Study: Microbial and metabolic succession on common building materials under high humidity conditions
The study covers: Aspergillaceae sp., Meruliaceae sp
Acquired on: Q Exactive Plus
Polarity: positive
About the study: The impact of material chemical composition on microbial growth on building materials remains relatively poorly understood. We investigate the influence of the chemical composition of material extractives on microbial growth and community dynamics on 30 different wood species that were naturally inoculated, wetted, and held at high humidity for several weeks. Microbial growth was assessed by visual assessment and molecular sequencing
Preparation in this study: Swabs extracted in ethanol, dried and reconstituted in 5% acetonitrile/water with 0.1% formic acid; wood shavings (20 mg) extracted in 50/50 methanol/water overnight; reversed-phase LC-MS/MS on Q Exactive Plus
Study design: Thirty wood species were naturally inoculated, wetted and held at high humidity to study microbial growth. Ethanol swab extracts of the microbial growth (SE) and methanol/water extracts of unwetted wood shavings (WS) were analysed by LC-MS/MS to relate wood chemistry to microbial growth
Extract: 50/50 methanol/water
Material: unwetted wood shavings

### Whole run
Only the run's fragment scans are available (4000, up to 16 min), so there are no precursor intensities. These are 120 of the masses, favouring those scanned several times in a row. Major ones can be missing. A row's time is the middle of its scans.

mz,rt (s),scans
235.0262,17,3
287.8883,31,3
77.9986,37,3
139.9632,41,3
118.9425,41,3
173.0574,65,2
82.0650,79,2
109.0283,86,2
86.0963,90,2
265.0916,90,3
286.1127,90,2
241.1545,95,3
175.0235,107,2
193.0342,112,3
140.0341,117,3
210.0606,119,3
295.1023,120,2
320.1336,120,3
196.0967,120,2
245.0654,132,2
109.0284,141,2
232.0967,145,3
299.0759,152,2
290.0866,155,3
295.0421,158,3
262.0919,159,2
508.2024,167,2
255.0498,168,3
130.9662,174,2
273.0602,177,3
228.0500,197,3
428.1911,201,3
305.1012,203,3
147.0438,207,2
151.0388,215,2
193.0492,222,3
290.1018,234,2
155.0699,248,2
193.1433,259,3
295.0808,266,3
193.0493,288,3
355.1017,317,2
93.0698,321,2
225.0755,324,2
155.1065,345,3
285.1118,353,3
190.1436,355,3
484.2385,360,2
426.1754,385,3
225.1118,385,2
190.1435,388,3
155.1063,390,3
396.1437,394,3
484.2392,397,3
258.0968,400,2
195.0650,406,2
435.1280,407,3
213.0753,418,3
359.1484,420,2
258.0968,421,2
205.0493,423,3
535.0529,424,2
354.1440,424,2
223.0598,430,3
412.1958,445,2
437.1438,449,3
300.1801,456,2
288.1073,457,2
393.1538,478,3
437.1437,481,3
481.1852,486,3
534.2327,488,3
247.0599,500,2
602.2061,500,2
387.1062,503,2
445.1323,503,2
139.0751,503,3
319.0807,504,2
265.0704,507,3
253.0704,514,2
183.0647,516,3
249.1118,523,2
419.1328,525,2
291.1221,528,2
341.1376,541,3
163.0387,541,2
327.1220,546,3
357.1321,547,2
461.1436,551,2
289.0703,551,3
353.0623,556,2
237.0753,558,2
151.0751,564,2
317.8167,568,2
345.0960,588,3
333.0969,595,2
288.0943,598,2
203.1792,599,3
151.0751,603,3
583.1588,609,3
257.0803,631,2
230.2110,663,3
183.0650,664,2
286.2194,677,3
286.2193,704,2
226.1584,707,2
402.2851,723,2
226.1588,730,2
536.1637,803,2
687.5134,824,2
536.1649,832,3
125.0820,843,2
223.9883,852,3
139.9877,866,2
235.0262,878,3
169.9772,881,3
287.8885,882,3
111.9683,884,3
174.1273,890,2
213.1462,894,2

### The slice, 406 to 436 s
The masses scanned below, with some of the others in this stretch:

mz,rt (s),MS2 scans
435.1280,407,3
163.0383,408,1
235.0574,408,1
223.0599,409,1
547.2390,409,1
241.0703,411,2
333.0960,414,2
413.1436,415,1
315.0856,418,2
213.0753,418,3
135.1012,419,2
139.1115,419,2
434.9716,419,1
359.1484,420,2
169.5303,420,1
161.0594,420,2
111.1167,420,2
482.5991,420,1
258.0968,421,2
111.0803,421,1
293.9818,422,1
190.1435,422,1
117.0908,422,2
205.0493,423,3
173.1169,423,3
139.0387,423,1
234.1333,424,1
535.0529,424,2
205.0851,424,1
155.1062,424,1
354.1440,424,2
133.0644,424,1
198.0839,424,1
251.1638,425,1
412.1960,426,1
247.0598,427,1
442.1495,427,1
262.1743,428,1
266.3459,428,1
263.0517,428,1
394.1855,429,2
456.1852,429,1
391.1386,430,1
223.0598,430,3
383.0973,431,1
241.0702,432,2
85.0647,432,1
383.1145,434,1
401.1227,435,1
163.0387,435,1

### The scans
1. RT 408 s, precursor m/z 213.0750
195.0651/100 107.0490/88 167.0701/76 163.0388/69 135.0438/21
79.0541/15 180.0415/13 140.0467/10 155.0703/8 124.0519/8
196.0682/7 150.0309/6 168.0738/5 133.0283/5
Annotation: Likely formula C10H12O5 ([M+H]+, ion C10H13O5+). Estimated probability 0.97. Likely class: Organooxygen compounds.

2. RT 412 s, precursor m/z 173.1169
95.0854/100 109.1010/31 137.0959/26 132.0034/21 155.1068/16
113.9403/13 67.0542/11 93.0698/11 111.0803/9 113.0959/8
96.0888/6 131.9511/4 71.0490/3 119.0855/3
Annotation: Likely formula C9H16O3 ([M+H]+, ion C9H17O3+). Estimated probability 0.96.

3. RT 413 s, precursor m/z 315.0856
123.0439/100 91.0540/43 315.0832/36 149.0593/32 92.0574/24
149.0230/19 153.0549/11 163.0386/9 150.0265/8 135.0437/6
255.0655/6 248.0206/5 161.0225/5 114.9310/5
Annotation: Fragments: 149.0593 C9H9O2+, 149.0230 C8H5O3+, 123.0439 C7H7O2+, 91.0540 C7H7+. Likely formula C17H14O6 ([M+H]+, ion C17H15O6+). Estimated probability 0.91.

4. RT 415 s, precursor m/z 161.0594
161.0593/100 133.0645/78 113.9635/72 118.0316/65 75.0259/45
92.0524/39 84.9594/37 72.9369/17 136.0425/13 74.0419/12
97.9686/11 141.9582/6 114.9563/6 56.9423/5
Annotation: Mass differences fit CO to 133.0645. Ion formula probably C10H9O2+. Much of the strong signal is not assigned to this ion.

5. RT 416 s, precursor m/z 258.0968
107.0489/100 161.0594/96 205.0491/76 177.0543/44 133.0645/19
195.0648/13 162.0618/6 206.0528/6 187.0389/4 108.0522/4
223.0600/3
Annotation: Likely formula C11H12O6 ([M+NH4]+, ion C11H16NO6+). Estimated probability 0.99.
Ranked candidates for C11H12O6 [M+NH4]+:
  0.33 Eucomic acid, O=C(O)CC(O)(Cc1ccc(O)cc1)C(=O)O
  0.67 other

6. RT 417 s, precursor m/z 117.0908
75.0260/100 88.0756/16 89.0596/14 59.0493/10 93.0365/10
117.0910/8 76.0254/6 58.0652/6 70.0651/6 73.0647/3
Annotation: Mass differences fit C2H4 to 89.0596. The ion is C6H13O2+. A better scan would help confirm this. Much of the strong signal is not assigned to this ion.

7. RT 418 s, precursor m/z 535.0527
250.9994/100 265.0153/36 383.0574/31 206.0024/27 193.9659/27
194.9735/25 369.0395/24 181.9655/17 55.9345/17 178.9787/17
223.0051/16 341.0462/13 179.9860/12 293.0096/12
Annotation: Candidate ion formulas, none certain: C17H20N4O12PS+, score 0.31.

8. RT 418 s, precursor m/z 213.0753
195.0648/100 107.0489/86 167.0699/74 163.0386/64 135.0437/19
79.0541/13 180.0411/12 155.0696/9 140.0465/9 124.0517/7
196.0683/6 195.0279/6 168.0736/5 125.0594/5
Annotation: Assigned ions: 195.0648 C10H11O4+, 167.0699 C9H11O3+, 107.0489 C7H7O+. Likely formula C10H12O5 ([M+H]+, ion C10H13O5+). Estimated probability 0.97.

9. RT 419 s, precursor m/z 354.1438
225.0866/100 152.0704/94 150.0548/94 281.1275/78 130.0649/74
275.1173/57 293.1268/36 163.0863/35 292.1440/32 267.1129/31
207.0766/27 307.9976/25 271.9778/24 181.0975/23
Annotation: Likely formula C19H19N3O4 ([M+H]+, ion C19H20N3O4+). Estimated probability 0.81.
Ranked candidates for C19H19N3O4 [M+H]+:
  0.40 Cc1ncc(CO)c(C2NC(C(=O)O)Cc3c2[nH]c2ccccc32)c1O
  0.05 Cc1ncc(CO)c(C=NC(Cc2c[nH]c3ccccc23)C(=O)O)c1O
  0.04 O=C(O)C1=CC(=CC=NC(Cc2c[nH]c3ccccc23)C(=O)O)CCN1
  0.51 other

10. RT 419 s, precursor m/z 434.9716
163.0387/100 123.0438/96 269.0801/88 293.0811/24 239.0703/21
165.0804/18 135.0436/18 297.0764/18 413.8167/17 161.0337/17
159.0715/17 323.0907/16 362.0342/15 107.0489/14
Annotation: Low-mass fragments fit 123.0438 C7H7O2+, 107.0489 C7H7O+.

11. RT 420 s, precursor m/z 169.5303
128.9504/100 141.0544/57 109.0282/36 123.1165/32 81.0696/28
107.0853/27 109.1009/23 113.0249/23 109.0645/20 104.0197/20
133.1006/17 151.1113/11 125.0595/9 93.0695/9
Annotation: Unassigned.

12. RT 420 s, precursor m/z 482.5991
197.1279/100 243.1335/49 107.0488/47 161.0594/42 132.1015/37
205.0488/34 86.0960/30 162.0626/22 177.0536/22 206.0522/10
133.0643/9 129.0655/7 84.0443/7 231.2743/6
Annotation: Low-mass fragments fit 129.0655 C5H9N2O2+, 86.0960 C5H12N+, 84.0443 C4H6NO+. Often a marker: 86.0960 (leucine or isoleucine immonium); isomers are possible.

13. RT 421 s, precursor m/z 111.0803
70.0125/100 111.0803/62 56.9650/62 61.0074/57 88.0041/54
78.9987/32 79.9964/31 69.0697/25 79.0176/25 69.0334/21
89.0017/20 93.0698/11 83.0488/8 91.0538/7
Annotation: Mass differences fit H2O to 93.0698, C2H2O to 69.0697, C3H6 to 69.0334. Peaks explained: 93.0698 C7H9+, 83.0488 C5H7O+, 69.0697 C5H9+, 69.0334 C4H5O+. Likely formula C7H10O ([M+H]+, ion C7H11O+). Much of the strong signal is not assigned to this ion.

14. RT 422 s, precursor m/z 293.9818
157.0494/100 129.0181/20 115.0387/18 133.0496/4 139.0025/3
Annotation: Candidate ion formulas, none certain: C9H9ClNO6S+, score 0.09.

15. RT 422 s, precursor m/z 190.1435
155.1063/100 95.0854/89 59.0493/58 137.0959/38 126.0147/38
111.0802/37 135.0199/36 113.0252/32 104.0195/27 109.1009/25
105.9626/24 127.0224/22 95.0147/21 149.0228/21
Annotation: Peaks explained: 155.1063 C9H15O2+, 137.0959 C9H13O+, 95.0854 C7H11+, 59.0493 C3H7O+. The ion is C9H20NO3+. Estimated probability 0.98.

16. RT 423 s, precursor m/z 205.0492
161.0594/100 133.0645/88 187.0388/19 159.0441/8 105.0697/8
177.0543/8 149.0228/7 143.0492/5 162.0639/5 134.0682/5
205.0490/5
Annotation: Appears at about the same time as scan 5, and together they fit one molecule, C11H12O6, as [M+NH4]+ there and [M+H-2H2O]+ here. The ion is then C11H9O4+.

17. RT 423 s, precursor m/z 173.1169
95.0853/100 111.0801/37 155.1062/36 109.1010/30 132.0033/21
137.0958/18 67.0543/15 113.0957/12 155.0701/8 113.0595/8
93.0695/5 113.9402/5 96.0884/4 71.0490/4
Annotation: Fragments: 111.0801 C7H11O+, 95.0853 C7H11+. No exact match. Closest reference: gamma-Decalactone, CCCCCCC1CCC(=O)O1 ([M+H]+ 171.1380), shifted by +1.9793 (+O -CH2). Formula C9H16O3, [M+H]+. The formula is firmer than the structure.

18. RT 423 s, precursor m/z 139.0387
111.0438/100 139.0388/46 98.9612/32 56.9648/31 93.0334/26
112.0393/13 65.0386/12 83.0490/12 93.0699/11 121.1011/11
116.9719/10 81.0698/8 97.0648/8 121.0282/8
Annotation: Mass differences fit CO to 111.0438, CH2O2 to 93.0334, C2H2O3 to 65.0386. [M+H]+ of C7H6O3; best candidate, uncertain: 3,4-Dihydroxybenzaldehyde, O=Cc1ccc(O)c(O)c1. Estimated probability 0.59.
Ranked candidates for C7H6O3 [M+H]+:
  0.59 3,4-Dihydroxybenzaldehyde, O=Cc1ccc(O)c(O)c1
  0.06 2,3-Dihydroxybenzaldehyde, O=Cc1cccc(O)c1O
  0.04 2,5-Dihydroxybenzaldehyde, O=Cc1cc(O)ccc1O
  0.31 other

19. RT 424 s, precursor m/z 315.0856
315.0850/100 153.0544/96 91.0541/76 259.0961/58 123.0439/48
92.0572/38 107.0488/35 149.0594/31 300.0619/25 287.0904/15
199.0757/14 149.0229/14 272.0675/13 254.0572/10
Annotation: Likely formula C17H14O6 ([M+H]+, ion C17H15O6+). Estimated probability 0.95. Likely class: Isoflavonoids.
Ranked candidates for C17H14O6 [M+H]+:
  0.10 7-hydroxy-3-(3-hydroxy-2,4-dimethoxyphenyl)chromen-2-one, COc1ccc(-c2cc3ccc(O)cc3oc2=O)c(OC)c1O
  0.08 7-hydroxy-3-(2-hydroxy-4,5-dimethoxyphenyl)chromen-2-one, COc1cc(O)c(-c2cc3ccc(O)cc3oc2=O)cc1OC
  0.82 other

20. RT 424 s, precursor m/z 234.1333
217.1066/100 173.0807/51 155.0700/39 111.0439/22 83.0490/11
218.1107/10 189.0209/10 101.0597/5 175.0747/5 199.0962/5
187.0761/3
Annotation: The ion is C10H20NO5+. Estimated probability 1.00.

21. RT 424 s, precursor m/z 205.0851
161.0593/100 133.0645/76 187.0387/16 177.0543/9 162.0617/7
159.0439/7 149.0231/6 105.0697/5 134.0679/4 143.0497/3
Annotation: The ion is C12H13O3+. Estimated probability 1.00.

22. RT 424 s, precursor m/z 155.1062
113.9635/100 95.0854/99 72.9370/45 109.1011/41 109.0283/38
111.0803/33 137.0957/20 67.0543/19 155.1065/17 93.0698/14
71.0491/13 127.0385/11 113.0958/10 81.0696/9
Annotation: Mass differences fit H2O to 137.0957, CH2O2 to 109.1011, C2H4O2 to 95.0854. The ion is C9H15O2+. Estimated probability 1.00.
Ranked candidates:
  0.05 5-pentyl-3H-furan-2-one, CCCCCC1=CCC(=O)O1 as [M+H]+
  0.05 4-oxononanoic acid, CCCCCC(=O)CCC(=O)O as [M+H-H2O]+
  0.90 other

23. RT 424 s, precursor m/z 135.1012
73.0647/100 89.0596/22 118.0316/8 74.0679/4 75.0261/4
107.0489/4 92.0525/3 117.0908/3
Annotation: Mass differences fit C2H6O to 89.0596. Peaks explained: 89.0596 C4H9O2+, 73.0647 C4H9O+. [M+H]+ of C6H14O3, probably 2-(2-Ethoxyethoxy)ethanol, CCOCCOCCO. Estimated probability 0.80. Likely class: Organooxygen compounds.
Ranked candidates for C6H14O3 [M+H]+:
  0.80 2-(2-Ethoxyethoxy)ethanol, CCOCCOCCO
  0.20 other

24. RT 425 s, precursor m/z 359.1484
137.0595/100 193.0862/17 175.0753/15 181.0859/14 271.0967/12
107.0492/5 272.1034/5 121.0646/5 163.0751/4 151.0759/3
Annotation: Assigned product ions: 193.0862 C11H13O3+, 175.0753 C11H11O2+, 137.0595 C8H9O2+. Tentatively pinoresinol, COc1cc(C2OCC3C(c4ccc(O)c(OC)c4)OCC23)ccc1O or a related isomer (C20H22O6, [M+H]+). Estimated probability 0.56.
Ranked candidates for C20H22O6 [M+H]+:
  0.32 pinoresinol, COc1cc(C2OCC3C(c4ccc(O)c(OC)c4)OCC23)ccc1O
  0.68 other

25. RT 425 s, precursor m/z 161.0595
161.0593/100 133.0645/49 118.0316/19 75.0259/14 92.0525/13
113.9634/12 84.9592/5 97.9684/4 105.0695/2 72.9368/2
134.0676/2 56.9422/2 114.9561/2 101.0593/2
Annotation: Mass differences fit CO to 133.0645. Ion formula probably C10H9O2+. A better scan would help confirm this.

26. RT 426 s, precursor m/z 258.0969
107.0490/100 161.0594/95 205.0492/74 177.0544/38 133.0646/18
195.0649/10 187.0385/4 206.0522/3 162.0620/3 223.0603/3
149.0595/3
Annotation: Assigned ions: 205.0492 C11H9O4+, 161.0594 C10H9O2+, 107.0490 C7H7O+. Likely formula C11H12O6 ([M+NH4]+, ion C11H16NO6+). Estimated probability 0.99.
Ranked candidates for C11H12O6 [M+NH4]+:
  0.33 Eucomic acid, O=C(O)CC(O)(Cc1ccc(O)cc1)C(=O)O
  0.67 other

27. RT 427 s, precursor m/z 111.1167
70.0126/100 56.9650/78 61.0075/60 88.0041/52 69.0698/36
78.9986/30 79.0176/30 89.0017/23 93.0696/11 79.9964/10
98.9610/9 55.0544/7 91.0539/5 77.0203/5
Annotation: Mass differences fit C3H6 to 69.0698. The ion is C8H15+. A better scan would help confirm this. Much of the strong signal is not assigned to this ion.

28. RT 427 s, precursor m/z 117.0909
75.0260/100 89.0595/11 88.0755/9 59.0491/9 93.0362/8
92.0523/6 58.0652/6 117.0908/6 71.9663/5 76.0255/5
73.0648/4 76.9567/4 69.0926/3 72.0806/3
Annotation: Mass differences fit C2H4 to 89.0595. Likely formula C6H12O2 ([M+H]+, ion C6H13O2+). Much of the strong signal is not assigned to this ion.

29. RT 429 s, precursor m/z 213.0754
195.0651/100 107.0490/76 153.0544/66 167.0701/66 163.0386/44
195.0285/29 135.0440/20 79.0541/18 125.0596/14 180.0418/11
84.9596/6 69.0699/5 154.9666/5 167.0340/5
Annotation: The ion is C10H13O5+. Estimated probability 1.00. Likely class: Organooxygen compounds.

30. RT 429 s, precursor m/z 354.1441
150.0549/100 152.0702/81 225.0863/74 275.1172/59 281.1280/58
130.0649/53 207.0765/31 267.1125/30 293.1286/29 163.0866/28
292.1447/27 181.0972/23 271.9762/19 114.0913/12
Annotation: Likely formula C19H19N3O4 ([M+H]+, ion C19H20N3O4+). Estimated probability 0.81.
Ranked candidates for C19H19N3O4 [M+H]+:
  0.40 Cc1ncc(CO)c(C2NC(C(=O)O)Cc3c2[nH]c2ccccc32)c1O
  0.05 Cc1ncc(CO)c(C=NC(Cc2c[nH]c3ccccc23)C(=O)O)c1O
  0.04 O=C(O)C1=CC(=CC=NC(Cc2c[nH]c3ccccc23)C(=O)O)CCN1
  0.51 other

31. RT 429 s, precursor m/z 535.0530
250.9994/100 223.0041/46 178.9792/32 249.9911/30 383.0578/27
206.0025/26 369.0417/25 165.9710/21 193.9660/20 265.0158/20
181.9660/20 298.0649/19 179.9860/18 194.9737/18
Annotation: Candidate ion formulas, none certain: C17H20N4O12PS+, score 0.09.

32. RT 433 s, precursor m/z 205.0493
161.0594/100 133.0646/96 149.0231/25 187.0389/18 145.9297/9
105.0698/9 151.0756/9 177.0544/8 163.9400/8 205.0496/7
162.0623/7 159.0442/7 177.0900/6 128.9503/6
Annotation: This mass peaks at the same time as that of scan 5, and the two masses fit one molecule, C11H12O6, as [M+NH4]+ there and [M+H-2H2O]+ here. That would make the ion C11H9O4+.

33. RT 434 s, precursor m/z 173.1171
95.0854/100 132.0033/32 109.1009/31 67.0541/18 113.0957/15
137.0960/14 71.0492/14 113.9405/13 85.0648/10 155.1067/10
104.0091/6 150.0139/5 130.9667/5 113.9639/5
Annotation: Likely formula C9H16O3 ([M+H]+, ion C9H17O3+). Estimated probability 0.97.

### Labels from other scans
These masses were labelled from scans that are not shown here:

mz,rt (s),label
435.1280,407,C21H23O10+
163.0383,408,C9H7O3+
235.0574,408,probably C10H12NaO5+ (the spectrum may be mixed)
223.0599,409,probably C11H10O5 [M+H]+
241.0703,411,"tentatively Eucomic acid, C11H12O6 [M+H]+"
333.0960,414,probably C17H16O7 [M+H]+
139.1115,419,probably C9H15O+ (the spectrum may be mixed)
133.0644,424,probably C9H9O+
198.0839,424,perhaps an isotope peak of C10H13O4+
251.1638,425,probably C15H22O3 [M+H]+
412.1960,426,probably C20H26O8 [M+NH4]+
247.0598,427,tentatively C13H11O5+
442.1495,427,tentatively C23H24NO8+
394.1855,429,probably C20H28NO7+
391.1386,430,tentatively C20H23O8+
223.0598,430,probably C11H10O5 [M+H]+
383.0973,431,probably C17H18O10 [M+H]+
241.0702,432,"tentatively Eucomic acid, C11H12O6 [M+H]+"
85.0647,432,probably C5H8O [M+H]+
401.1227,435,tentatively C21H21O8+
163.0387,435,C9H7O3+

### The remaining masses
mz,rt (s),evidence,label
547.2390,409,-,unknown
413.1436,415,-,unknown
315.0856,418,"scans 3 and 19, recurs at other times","probably C17H14O6 [M+H]+ (perhaps background, or a peak's tail)"
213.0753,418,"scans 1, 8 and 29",probably C10H12O5 [M+H]+
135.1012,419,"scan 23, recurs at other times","likely 2-(2-Ethoxyethoxy)ethanol, C6H14O3 [M+H]+, usually a lab contaminant (perhaps background, or a peak's tail)"
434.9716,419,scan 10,unknown
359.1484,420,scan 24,"tentatively pinoresinol or an isomer, C20H22O6 [M+H]+"
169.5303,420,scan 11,unknown
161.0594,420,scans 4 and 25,tentatively C10H9O2+ (the spectrum may be mixed)
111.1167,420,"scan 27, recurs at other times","probably C8H15+ (the spectrum may be mixed) (perhaps background, or a peak's tail)"
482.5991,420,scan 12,unknown
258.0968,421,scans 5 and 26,probably C11H12O6 [M+NH4]+
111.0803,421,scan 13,probably C7H10O [M+H]+ (the spectrum may be mixed)
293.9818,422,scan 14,unknown
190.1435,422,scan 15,C9H20NO3+
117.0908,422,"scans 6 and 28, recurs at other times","probably C6H12O2 [M+H]+ (the spectrum may be mixed) (perhaps background, or a peak's tail)"
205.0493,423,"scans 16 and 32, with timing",probably [M+H-2H2O]+ of the molecule that gives 258.0968 (C11H12O6)
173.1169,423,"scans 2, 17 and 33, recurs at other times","probably C9H16O3 [M+H]+ (perhaps background, or a peak's tail)"
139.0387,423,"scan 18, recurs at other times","tentatively 3,4-Dihydroxybenzaldehyde, C7H6O3 [M+H]+ (perhaps background, or a peak's tail)"
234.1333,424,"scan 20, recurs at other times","C10H20NO5+ (perhaps background, or a peak's tail)"
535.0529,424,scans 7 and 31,unknown
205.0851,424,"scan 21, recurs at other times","C12H13O3+ (perhaps background, or a peak's tail)"
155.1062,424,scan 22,C9H15O2+
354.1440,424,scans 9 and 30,probably C19H19N3O4 [M+H]+
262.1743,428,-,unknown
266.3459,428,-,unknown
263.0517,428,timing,probably [M+Na]+ of the molecule that gives 241.0702 (tentatively Eucomic acid)
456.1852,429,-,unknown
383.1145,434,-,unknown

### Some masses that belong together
- At 421 s, 2 masses probably come from one molecule, C11H12O6: 258.0968 [M+NH4]+ and 205.0493 [M+H-2H2O]+.
- At 432 s, 2 masses probably come from one molecule, tentatively Eucomic acid (C11H12O6): 241.0702 [M+H]+ and 263.0517 [M+Na]+.